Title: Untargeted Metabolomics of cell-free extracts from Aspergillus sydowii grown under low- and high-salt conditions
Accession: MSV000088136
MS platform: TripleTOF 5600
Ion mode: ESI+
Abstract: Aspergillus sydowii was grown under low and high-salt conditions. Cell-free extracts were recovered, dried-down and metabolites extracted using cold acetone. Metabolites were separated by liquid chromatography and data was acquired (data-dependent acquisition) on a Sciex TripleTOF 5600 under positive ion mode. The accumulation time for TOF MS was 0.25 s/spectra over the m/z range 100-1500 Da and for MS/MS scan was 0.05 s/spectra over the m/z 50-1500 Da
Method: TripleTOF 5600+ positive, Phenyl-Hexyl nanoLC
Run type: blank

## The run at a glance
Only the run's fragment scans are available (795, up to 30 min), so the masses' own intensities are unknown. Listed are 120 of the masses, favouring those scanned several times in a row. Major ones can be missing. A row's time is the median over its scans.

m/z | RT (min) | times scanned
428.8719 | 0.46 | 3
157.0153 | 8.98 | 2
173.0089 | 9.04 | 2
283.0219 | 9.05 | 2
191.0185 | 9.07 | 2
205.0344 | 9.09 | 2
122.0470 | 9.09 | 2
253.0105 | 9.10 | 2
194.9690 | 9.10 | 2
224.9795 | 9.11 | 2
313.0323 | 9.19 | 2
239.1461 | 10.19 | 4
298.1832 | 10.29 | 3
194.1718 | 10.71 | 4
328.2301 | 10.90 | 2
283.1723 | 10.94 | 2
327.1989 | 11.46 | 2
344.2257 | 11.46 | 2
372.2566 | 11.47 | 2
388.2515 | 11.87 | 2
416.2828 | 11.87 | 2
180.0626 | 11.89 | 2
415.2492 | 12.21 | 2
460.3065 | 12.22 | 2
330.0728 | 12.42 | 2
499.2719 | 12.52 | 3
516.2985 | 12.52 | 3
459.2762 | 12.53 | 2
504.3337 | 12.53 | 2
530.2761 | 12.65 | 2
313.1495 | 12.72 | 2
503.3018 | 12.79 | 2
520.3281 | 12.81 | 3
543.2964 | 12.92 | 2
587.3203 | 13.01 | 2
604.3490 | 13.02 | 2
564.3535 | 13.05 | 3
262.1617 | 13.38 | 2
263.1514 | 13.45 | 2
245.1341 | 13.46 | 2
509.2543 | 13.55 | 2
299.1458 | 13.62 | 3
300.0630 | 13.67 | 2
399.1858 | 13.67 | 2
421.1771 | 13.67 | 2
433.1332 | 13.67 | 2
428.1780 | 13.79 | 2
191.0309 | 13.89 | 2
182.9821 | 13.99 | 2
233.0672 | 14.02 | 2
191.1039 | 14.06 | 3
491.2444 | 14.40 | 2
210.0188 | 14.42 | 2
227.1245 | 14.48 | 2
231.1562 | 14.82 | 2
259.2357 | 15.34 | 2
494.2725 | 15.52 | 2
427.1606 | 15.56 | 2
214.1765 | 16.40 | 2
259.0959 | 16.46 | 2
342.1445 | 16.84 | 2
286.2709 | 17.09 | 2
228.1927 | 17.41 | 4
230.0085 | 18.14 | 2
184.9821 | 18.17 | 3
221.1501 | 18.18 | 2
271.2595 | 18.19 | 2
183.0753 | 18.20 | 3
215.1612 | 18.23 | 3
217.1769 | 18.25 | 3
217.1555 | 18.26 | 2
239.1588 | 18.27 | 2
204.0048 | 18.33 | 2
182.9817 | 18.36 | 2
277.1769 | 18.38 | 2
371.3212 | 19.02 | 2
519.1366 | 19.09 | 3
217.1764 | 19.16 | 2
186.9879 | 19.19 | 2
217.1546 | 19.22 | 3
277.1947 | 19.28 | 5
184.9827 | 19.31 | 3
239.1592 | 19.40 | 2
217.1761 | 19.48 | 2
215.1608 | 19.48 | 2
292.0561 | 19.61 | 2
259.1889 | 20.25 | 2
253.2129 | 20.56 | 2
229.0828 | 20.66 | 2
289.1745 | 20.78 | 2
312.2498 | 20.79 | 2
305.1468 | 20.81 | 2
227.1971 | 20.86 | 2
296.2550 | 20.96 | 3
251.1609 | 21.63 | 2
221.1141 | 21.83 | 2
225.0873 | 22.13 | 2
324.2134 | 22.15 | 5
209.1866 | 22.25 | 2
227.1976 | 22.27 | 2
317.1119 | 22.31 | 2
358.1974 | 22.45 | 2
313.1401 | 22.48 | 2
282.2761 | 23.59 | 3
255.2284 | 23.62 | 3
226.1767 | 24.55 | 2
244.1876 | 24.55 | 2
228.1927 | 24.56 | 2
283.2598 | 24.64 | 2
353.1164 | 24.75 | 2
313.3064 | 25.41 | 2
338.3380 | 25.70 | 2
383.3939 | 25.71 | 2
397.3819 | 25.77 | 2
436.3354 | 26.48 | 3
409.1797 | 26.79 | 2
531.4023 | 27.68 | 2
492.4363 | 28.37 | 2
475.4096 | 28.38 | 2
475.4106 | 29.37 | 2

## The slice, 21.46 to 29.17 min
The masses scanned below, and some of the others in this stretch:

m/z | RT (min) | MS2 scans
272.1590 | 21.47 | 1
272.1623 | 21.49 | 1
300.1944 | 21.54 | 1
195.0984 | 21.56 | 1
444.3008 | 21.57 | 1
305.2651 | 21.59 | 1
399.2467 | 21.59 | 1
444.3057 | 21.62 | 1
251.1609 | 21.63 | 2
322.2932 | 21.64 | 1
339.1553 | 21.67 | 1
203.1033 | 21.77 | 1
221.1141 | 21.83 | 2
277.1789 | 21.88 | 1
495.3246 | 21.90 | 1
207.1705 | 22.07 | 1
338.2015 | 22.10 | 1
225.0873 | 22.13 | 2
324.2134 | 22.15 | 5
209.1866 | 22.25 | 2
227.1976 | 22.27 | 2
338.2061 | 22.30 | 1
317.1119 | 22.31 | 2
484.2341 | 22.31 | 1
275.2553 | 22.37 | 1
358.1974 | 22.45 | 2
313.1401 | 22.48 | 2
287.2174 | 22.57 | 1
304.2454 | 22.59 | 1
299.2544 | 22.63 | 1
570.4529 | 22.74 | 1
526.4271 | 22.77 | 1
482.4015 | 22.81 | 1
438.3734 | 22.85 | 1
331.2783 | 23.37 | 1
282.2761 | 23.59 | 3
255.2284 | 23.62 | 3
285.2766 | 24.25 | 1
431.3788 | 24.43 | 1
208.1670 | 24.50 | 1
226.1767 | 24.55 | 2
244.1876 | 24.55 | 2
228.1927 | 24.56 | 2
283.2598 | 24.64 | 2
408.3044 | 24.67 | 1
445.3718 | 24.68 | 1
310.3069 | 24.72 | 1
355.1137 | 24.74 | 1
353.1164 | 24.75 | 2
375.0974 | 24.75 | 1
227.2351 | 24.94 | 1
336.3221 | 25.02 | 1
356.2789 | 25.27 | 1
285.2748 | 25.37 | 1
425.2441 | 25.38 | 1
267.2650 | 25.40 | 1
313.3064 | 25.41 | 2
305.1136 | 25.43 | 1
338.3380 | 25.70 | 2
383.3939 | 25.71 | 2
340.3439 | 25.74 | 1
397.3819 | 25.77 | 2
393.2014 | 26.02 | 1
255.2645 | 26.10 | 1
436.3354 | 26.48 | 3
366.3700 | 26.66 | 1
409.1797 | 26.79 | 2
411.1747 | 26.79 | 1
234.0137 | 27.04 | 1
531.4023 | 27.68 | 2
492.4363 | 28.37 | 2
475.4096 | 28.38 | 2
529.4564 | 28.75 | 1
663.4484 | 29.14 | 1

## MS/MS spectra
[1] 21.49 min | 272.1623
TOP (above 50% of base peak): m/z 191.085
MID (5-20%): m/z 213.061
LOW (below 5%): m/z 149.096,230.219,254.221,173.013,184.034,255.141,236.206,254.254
Formula candidates: C17H22NO2+, score 0.38. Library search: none.

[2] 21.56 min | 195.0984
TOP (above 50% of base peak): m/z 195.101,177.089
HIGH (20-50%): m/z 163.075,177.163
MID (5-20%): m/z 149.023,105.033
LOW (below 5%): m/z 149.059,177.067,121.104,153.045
Ion formula probably C11H15O3+.

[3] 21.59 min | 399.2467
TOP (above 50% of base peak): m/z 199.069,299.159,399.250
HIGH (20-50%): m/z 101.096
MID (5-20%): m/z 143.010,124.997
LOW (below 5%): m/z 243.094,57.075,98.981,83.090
Neutral formula C18H39O7P ([M+H]+); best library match Tri(butoxyethyl)phosphate, SMILES C(COP(=O)(OCCOCCCC)OCCOCCCC)OCCCC.
Fragment ions:
  m/z 101.096 C6H13O+ (piece *CCOCCCC)
  m/z 143.010 C2H8O5P+
  m/z 299.159 C12H28O6P+ (piece *OP(=O)(OCCOCCCC)OCCOCCCC)
  m/z 399.250 C18H40O7P+ precursor

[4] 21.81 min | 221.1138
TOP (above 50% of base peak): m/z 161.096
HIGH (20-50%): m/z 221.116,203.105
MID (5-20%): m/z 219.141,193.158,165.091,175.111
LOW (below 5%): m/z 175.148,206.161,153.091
Likely formula C13H16O3 ([M+H]+, ion C13H17O3+). Estimated probability 0.75.
Fragment ions:
  m/z 161.096 C11H13O+ (C2H4O2 lost)
  m/z 165.091 C10H13O2+ (C3H4O lost)
  m/z 175.111 C12H15O+ (CH2O2 lost)
  m/z 203.105 C13H15O2+ (H2O lost)
  m/z 221.116 C13H17O3+ precursor

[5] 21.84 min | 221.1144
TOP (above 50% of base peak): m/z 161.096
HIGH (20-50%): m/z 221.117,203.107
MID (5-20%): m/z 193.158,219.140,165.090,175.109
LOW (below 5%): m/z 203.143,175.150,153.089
Likely formula C13H16O3 ([M+H]+, ion C13H17O3+). This scan alone may not settle the call. Estimated probability 0.70.
Fragment ions:
  m/z 161.096 C11H13O+ (C2H4O2 lost)
  m/z 165.090 C10H13O2+ (C3H4O lost)
  m/z 203.107 C13H15O2+ (H2O lost)
  m/z 221.117 C13H17O3+ precursor

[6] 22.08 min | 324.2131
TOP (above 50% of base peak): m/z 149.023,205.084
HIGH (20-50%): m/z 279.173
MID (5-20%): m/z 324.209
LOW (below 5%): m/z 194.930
Ion formula probably C18H30NO4+. This scan alone may not settle the call.

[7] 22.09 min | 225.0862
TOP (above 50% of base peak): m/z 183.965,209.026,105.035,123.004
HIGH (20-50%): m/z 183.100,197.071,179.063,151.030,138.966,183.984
Formula: undetermined. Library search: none.

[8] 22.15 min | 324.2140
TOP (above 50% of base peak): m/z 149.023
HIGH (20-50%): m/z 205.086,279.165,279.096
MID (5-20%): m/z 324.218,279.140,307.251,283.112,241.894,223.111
Likely formula C18H26O4 ([M+NH4]+, ion C18H30NO4+). Estimated probability 0.83. Likely class: Benzene and substituted derivatives. This scan alone may not settle the call.
Fragment ions:
  m/z 149.023 C8H5O3+
  m/z 324.218 C18H30NO4+ precursor

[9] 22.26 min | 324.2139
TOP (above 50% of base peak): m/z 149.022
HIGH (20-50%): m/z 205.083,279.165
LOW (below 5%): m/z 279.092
Likely formula C18H26O4 ([M+NH4]+, ion C18H30NO4+). This scan alone may not settle the call. Estimated probability 0.90.
Fragment ions:
  m/z 149.022 C8H5O3+

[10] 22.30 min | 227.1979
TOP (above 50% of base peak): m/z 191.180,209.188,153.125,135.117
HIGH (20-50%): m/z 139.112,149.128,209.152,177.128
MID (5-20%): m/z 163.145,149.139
Likely formula C14H26O2 ([M+H]+, ion C14H27O2+).

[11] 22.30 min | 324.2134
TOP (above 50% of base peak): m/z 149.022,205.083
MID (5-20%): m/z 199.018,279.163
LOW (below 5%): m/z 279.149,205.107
Likely formula C18H26O4 ([M+NH4]+, ion C18H30NO4+). This scan alone may not settle the call. Estimated probability 0.90.
Fragment ions:
  m/z 149.022 C8H5O3+

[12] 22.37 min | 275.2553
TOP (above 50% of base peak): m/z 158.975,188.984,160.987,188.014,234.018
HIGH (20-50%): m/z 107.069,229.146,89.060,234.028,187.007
By mass alone: 107.069 C4H11O3+. Formula: undetermined. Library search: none.

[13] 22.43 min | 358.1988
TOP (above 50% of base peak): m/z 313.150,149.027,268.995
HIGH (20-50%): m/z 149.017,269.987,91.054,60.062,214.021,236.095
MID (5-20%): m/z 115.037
Ion formula probably C21H28NO4+. This scan alone may not settle the call.

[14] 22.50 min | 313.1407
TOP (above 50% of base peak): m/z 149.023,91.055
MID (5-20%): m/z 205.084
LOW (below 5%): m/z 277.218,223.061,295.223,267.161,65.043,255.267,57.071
Benzyl butyl phthalate, CCCCOC(=O)c1ccccc1C(=O)OCc1ccccc1 or a close isomer (C19H20O4, [M+H]+). Estimated probability 0.91. Likely class: Benzene and substituted derivatives.
Fragment ions:
  m/z 91.055 C7H7+
  m/z 149.023 C8H5O3+ (C11H16O lost)

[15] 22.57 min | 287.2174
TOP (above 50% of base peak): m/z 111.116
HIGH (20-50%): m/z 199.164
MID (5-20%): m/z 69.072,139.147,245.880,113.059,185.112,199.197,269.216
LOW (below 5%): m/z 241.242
By mass alone: 139.147 C10H19+, 111.116 C8H15+, 69.072 C5H9+. Formula: undetermined. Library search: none.

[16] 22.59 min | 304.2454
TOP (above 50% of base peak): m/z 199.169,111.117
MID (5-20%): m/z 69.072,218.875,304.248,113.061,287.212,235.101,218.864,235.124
[M+NH4]+ of C16H30O4, probably 2,2,4-Trimethyl-1,3-pentadienol diisobutyrate, CC(C)C(=O)OCC(C)(C)C(OC(=O)C(C)C)C(C)C. Estimated probability 0.85. Likely class: Carboxylic acids and derivatives.
Fragment ions:
  m/z 69.072 C5H9+
  m/z 111.117 C8H15+ (C8H19NO4 lost)
  m/z 113.061 C6H9O2+
  m/z 199.169 C12H23O2+ (C4H11NO2 lost)
  m/z 304.248 C16H34NO4+ precursor
Chance of each structure for C16H30O4 [M+NH4]+:
  2,2,4-Trimethyl-1,3-pentadienol diisobutyrate, CC(C)C(=O)OCC(C)(C)C(OC(=O)C(C)C)C(C)C, p=85%
  not listed, p=15%

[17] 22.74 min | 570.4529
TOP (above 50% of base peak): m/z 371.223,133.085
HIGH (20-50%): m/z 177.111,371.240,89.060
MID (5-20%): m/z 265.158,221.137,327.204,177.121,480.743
Composition C29H64NO9+; not identified further. This scan alone may not settle the call.

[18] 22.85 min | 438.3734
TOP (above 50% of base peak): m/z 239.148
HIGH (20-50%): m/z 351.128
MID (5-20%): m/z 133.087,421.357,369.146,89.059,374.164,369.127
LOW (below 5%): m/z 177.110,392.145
Likely formula C23H48O6 ([M+NH4]+, ion C23H52NO6+). Estimated probability 0.96.
Fragment ions:
  m/z 239.148 C10H23O6+ (C13H29N lost)
  m/z 421.357 C23H49O6+ (NH3 lost)
Chance of each structure for C23H48O6 [M+NH4]+:
  2-[2-[2-[2-(2-tridecoxyethoxy)ethoxy]ethoxy]ethoxy]ethanol, CCCCCCCCCCCCCOCCOCCOCCOCCOCCO, p=11%
  CCCCCCCCCCCC(C)OCCOCCOCCOCCOCCO (in silico), p=9%
  not listed, p=80%

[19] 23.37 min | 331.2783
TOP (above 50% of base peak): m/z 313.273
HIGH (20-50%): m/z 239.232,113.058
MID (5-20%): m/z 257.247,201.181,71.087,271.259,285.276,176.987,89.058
Neutral losses: CH2O2 to 285.276, C2H4O2 to 271.259. By mass alone: 89.058 C4H9O2+, 71.087 C5H11+. Formula: undetermined. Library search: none.

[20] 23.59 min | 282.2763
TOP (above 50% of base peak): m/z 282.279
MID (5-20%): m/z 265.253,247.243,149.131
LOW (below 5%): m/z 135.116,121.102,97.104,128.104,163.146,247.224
Ion formula probably C18H36NO+. Estimated probability 0.86.
Fragment ions:
  m/z 121.102 C9H13+
  m/z 135.116 C10H15+
  m/z 247.243 C18H31+ (H2O + NH3 lost)
  m/z 265.253 C18H33O+ (NH3 lost)
  m/z 282.279 C18H36NO+ precursor

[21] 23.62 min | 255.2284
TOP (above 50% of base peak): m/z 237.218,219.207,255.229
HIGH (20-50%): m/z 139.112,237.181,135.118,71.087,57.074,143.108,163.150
Neutral losses: H2O to 237.218, 2 H2O to 219.207. Formula: undetermined. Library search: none.

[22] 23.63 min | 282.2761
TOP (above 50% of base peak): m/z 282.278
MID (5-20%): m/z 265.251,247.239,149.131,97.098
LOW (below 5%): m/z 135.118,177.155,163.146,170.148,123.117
Tentatively the lipid FA 18:1 amide (C18H35NO, [M+H]+). Estimated probability 0.58.
Fragment ions:
  m/z 123.117 C9H15+ (C9H21NO lost)
  m/z 135.118 C10H15+
  m/z 149.131 C11H17+
  m/z 265.251 C18H33O+ (NH3 lost)
  m/z 282.278 C18H36NO+ precursor

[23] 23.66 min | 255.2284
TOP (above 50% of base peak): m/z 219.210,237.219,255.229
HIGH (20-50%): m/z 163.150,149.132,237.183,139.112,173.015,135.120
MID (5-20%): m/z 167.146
Neutral losses: H2O to 237.219. Formula: undetermined. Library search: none.

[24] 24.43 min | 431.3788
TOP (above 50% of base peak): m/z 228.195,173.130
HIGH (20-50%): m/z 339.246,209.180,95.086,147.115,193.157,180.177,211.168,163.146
By mass alone: 95.086 C7H11+. Formula: undetermined. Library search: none.

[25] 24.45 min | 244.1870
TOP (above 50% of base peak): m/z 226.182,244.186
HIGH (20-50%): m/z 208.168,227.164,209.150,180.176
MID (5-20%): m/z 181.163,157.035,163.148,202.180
Neutral losses: H2O + NH3 to 209.150, 2 H2O to 208.168. Formula: undetermined. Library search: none.

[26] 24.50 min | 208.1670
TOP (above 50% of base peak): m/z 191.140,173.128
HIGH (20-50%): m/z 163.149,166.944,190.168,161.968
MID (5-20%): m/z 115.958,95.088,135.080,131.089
Composition C13H22NO+; not identified further. This scan alone may not settle the call.

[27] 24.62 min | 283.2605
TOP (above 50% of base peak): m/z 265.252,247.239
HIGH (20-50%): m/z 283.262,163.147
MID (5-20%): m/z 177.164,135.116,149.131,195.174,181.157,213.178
Composition C18H35O2+; not identified further. This scan alone may not settle the call.

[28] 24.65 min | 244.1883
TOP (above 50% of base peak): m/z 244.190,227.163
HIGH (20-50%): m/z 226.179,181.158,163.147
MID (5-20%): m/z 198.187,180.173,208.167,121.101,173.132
Composition C13H26NO3+; not identified further. Estimated probability 1.00.
Fragment ions:
  m/z 121.101 C9H13+
  m/z 163.147 C12H19+
  m/z 173.132 C13H17+
  m/z 180.173 C12H22N+ (CH2O2 + H2O lost)
  m/z 181.158 C12H21O+ (CH5NO2 lost)
  m/z 198.187 C12H24NO+ (CH2O2 lost)
  m/z 226.179 C13H24NO2+ (H2O lost)
  m/z 227.163 C13H23O3+ (NH3 lost)
  m/z 244.190 C13H26NO3+ precursor
Chance of each structure for C13H25NO3 [M+H]+:
  13-amino-13-oxotridecanoic acid, NC(=O)CCCCCCCCCCCC(=O)O (in silico), p=11%
  not listed, p=89%

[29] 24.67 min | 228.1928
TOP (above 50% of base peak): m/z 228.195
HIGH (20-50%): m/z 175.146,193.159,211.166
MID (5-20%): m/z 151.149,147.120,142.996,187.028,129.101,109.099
Composition C13H26NO2+; not identified further. This scan alone may not settle the call.

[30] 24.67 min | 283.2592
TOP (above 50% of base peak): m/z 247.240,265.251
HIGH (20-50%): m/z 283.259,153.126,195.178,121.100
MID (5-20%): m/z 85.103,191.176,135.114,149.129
Composition C18H35O2+; not identified further. This scan alone may not settle the call. Estimated probability 0.96.
Fragment ions:
  m/z 85.103 C6H13+ (C12H22O2 lost)
  m/z 121.100 C9H13+
  m/z 153.126 C10H17O+ (C8H18O lost)
  m/z 247.240 C18H31+ (2 H2O lost)
  m/z 265.251 C18H33O+ (H2O lost)

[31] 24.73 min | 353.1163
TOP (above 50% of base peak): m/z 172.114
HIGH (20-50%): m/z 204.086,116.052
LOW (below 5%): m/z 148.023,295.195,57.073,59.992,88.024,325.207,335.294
Formula candidates: C16H21N2O5S+, score 0.22. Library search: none.

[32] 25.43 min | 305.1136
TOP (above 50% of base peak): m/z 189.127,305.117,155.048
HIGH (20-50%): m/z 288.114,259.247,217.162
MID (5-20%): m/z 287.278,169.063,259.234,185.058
Formula candidates: C15H17N2O5+, score 0.30. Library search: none.

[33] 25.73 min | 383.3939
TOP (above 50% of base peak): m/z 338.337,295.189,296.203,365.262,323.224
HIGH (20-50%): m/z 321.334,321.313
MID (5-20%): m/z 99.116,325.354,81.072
Neutral losses: C2H7N to 338.337. By mass alone: 99.116 C7H15+, 81.072 C6H9+. Formula: undetermined. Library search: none.

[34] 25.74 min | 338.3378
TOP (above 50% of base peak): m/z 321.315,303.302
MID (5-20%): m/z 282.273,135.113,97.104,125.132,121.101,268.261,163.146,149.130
Composition C22H44NO+; not identified further. This scan alone may not settle the call. Estimated probability 0.97.
Fragment ions:
  m/z 121.101 C9H13+
  m/z 125.132 C9H17+
  m/z 321.315 C22H41O+ (NH3 lost)

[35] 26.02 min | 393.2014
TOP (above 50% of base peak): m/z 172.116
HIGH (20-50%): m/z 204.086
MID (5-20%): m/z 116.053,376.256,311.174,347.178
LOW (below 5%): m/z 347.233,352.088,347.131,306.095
Likely formula C18H36N2OS3 ([M+H]+, ion C18H37N2OS3+). Estimated probability 0.73.
Fragment ions:
  m/z 116.053 C5H10NS+
  m/z 172.116 C9H18NS+
Chance of each structure for C18H36N2OS3 [M+H]+:
  CCCCN(CCCC)C(=O)SSC(=S)N(CCCC)CCCC (in silico), p=10%
  CCCCN(CCCC)C(=S)S(=O)C(=S)N(CCCC)CCCC (in silico), p=5%
  not listed, p=85%

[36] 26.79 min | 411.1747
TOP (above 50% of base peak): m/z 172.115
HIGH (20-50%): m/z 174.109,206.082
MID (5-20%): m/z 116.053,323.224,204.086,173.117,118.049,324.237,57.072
By mass alone: 118.049 C4H8NO3+, 57.072 C4H9+. Formula: undetermined. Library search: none.

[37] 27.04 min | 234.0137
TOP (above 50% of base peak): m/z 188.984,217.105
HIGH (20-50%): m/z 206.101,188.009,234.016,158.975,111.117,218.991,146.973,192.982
Neutral losses: CH2O2 to 188.009. Formula: undetermined. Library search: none.

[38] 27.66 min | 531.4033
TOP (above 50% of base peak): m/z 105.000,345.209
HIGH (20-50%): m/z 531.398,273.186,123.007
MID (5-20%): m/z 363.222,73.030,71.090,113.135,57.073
C30H58O5S, [M+H]+: CCCCCCCCCCCCOC(=O)CCSCCC(=O)OCCCCCCC(O)CCCCC or an isomer (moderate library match). Branching and double-bond position are not determined by this spectrum.
Fragment ions:
  m/z 73.030 C3H5O2+
  m/z 105.000 C3H5O2S+
  m/z 345.209 C18H33O4S+ (C12H26O lost)
  m/z 363.222 C18H35O5S+ (C12H24 lost)

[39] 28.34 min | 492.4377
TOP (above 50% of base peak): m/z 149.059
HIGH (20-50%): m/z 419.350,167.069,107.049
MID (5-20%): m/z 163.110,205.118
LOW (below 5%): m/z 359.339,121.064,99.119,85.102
Tentatively octadecyl 3-(3-tert-butyl-4-hydroxyphenyl)propanoate, CCCCCCCCCCCCCCCCCCOC(=O)CCc1ccc(O)c(C(C)(C)C)c1 or a related isomer (C31H54O3, [M+NH4]+). Estimated probability 0.70.
Fragment ions:
  m/z 107.049 C7H7O+
  m/z 149.059 C9H9O2+
  m/z 167.069 C9H11O3+
  m/z 419.350 C27H47O3+ (C4H11N lost)

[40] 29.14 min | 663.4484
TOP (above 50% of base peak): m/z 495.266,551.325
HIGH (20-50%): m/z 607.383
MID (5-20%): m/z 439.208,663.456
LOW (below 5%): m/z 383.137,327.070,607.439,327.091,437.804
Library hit: Tris(2,4-di-tert-butylphenyl)phosphate; C42H63O4P; [M+H]+; CC(C)(C)c1ccc(OP(=O)(Oc2ccc(C(C)(C)C)cc2C(C)(C)C)Oc2ccc(C(C)(C)C)cc2C(C)(C)C)c(C(C)(C)C)c1.
Fragment ions:
  m/z 439.208 C26H32O4P+
  m/z 495.266 C30H40O4P+ (C12H24 lost)
  m/z 551.325 C34H48O4P+ (C8H16 lost)
  m/z 663.456 C42H64O4P+ precursor

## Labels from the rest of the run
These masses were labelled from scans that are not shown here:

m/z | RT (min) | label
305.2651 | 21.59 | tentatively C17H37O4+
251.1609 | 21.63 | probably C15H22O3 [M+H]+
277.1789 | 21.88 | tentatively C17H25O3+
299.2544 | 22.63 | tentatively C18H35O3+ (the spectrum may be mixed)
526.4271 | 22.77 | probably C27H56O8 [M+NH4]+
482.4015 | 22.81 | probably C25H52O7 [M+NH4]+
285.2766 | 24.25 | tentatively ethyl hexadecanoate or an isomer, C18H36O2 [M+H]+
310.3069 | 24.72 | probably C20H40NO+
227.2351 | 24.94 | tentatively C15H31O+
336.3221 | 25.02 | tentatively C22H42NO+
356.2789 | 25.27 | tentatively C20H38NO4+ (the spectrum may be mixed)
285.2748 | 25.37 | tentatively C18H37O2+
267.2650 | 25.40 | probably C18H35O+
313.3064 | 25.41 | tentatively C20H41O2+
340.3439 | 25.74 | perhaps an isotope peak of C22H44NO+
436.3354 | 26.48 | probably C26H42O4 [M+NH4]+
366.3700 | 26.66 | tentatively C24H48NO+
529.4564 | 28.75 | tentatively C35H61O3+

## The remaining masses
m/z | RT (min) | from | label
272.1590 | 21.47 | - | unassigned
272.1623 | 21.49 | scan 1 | unassigned
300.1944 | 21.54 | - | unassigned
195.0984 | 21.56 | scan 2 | tentatively C11H15O3+
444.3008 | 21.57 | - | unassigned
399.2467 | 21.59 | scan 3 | putatively Tri(butoxyethyl)phosphate, C18H39O7P [M+H]+, usually a lab contaminant
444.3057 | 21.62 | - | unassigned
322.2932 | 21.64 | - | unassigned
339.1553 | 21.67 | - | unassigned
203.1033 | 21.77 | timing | probably [M+H-H2O]+ of the molecule that gives 221.1141 (C13H16O3)
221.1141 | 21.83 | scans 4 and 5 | probably C13H16O3 [M+H]+
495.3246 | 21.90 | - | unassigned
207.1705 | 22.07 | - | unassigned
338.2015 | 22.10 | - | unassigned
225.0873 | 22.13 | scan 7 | unassigned
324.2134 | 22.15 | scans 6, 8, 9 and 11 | probably C18H26O4 [M+NH4]+
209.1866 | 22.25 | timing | probably [M+H-H2O]+ of the molecule that gives 227.1976 (C14H26O2)
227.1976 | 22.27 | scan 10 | probably C14H26O2 [M+H]+
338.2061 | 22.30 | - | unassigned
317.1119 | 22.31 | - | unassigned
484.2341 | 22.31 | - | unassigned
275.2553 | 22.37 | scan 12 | unassigned
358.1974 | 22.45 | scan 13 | tentatively C21H28NO4+
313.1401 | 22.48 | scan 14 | Benzyl butyl phthalate or an isomer, C19H20O4 [M+H]+, usually a lab contaminant
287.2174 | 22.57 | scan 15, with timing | probably [M+H]+ of the molecule that gives 304.2454 (C16H30O4), usually a lab contaminant
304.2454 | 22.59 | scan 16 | likely 2,2,4-Trimethyl-1,3-pentadienol diisobutyrate, C16H30O4 [M+NH4]+, usually a lab contaminant
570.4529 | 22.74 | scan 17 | probably C29H64NO9+
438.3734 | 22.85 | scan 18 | probably C23H48O6 [M+NH4]+
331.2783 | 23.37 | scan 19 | unassigned
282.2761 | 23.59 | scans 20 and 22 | tentatively FA 18:1 amide, C18H35NO [M+H]+, usually a lab contaminant
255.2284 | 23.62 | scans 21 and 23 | unassigned
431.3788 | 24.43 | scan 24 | unassigned
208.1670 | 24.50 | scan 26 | probably C13H22NO+
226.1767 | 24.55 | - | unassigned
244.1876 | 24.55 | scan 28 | C13H26NO3+
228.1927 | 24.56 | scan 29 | probably C13H26NO2+
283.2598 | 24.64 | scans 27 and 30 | probably C18H35O2+
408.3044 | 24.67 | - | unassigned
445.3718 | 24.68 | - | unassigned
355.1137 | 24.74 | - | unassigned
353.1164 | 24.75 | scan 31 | unassigned
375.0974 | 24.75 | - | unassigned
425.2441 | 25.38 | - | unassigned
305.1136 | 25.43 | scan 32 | unassigned
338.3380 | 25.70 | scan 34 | probably C22H44NO+
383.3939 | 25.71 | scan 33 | unassigned
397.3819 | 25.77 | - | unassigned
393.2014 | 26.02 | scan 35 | probably C18H36N2OS3 [M+H]+
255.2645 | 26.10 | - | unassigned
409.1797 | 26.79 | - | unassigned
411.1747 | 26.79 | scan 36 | unassigned
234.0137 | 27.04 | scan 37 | unassigned
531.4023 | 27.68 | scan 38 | tentatively CCCCCCCCCCCCOC(=O)CCSCCC(=O)OCCCCCCC(O)CCCCC or an isomer, C30H58O5S [M+H]+, usually a lab contaminant
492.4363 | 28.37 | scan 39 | tentatively octadecyl 3-(3-tert-butyl-4-hydroxyphenyl)propanoate or an isomer, C31H54O3 [M+NH4]+, usually a lab contaminant
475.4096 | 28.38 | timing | probably [M+H]+ of the molecule that gives 492.4363 (C31H54O3), usually a lab contaminant
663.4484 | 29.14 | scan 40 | putatively Tris(2,4-di-tert-butylphenyl)phosphate, C42H63O4P [M+H]+, usually a lab contaminant

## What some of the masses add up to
- At 21.83 min, 2 masses probably come from one molecule, C13H16O3: 221.1141 [M+H]+ and 203.1033 [M+H-H2O]+.
- At 22.27 min, 2 masses probably come from one molecule, C14H26O2: 227.1976 [M+H]+ and 209.1866 [M+H-H2O]+.
- At 22.59 min, 2 masses probably come from one molecule, likely 2,2,4-Trimethyl-1,3-pentadienol diisobutyrate (C16H30O4), usually a lab contaminant: 304.2454 [M+NH4]+ and 287.2174 [M+H]+.
- At 28.37 min, 2 masses probably come from one molecule, tentatively octadecyl 3-(3-tert-butyl-4-hydroxyphenyl)propanoate or an isomer (C31H54O3), usually a lab contaminant: 492.4363 [M+NH4]+ and 475.4096 [M+H]+.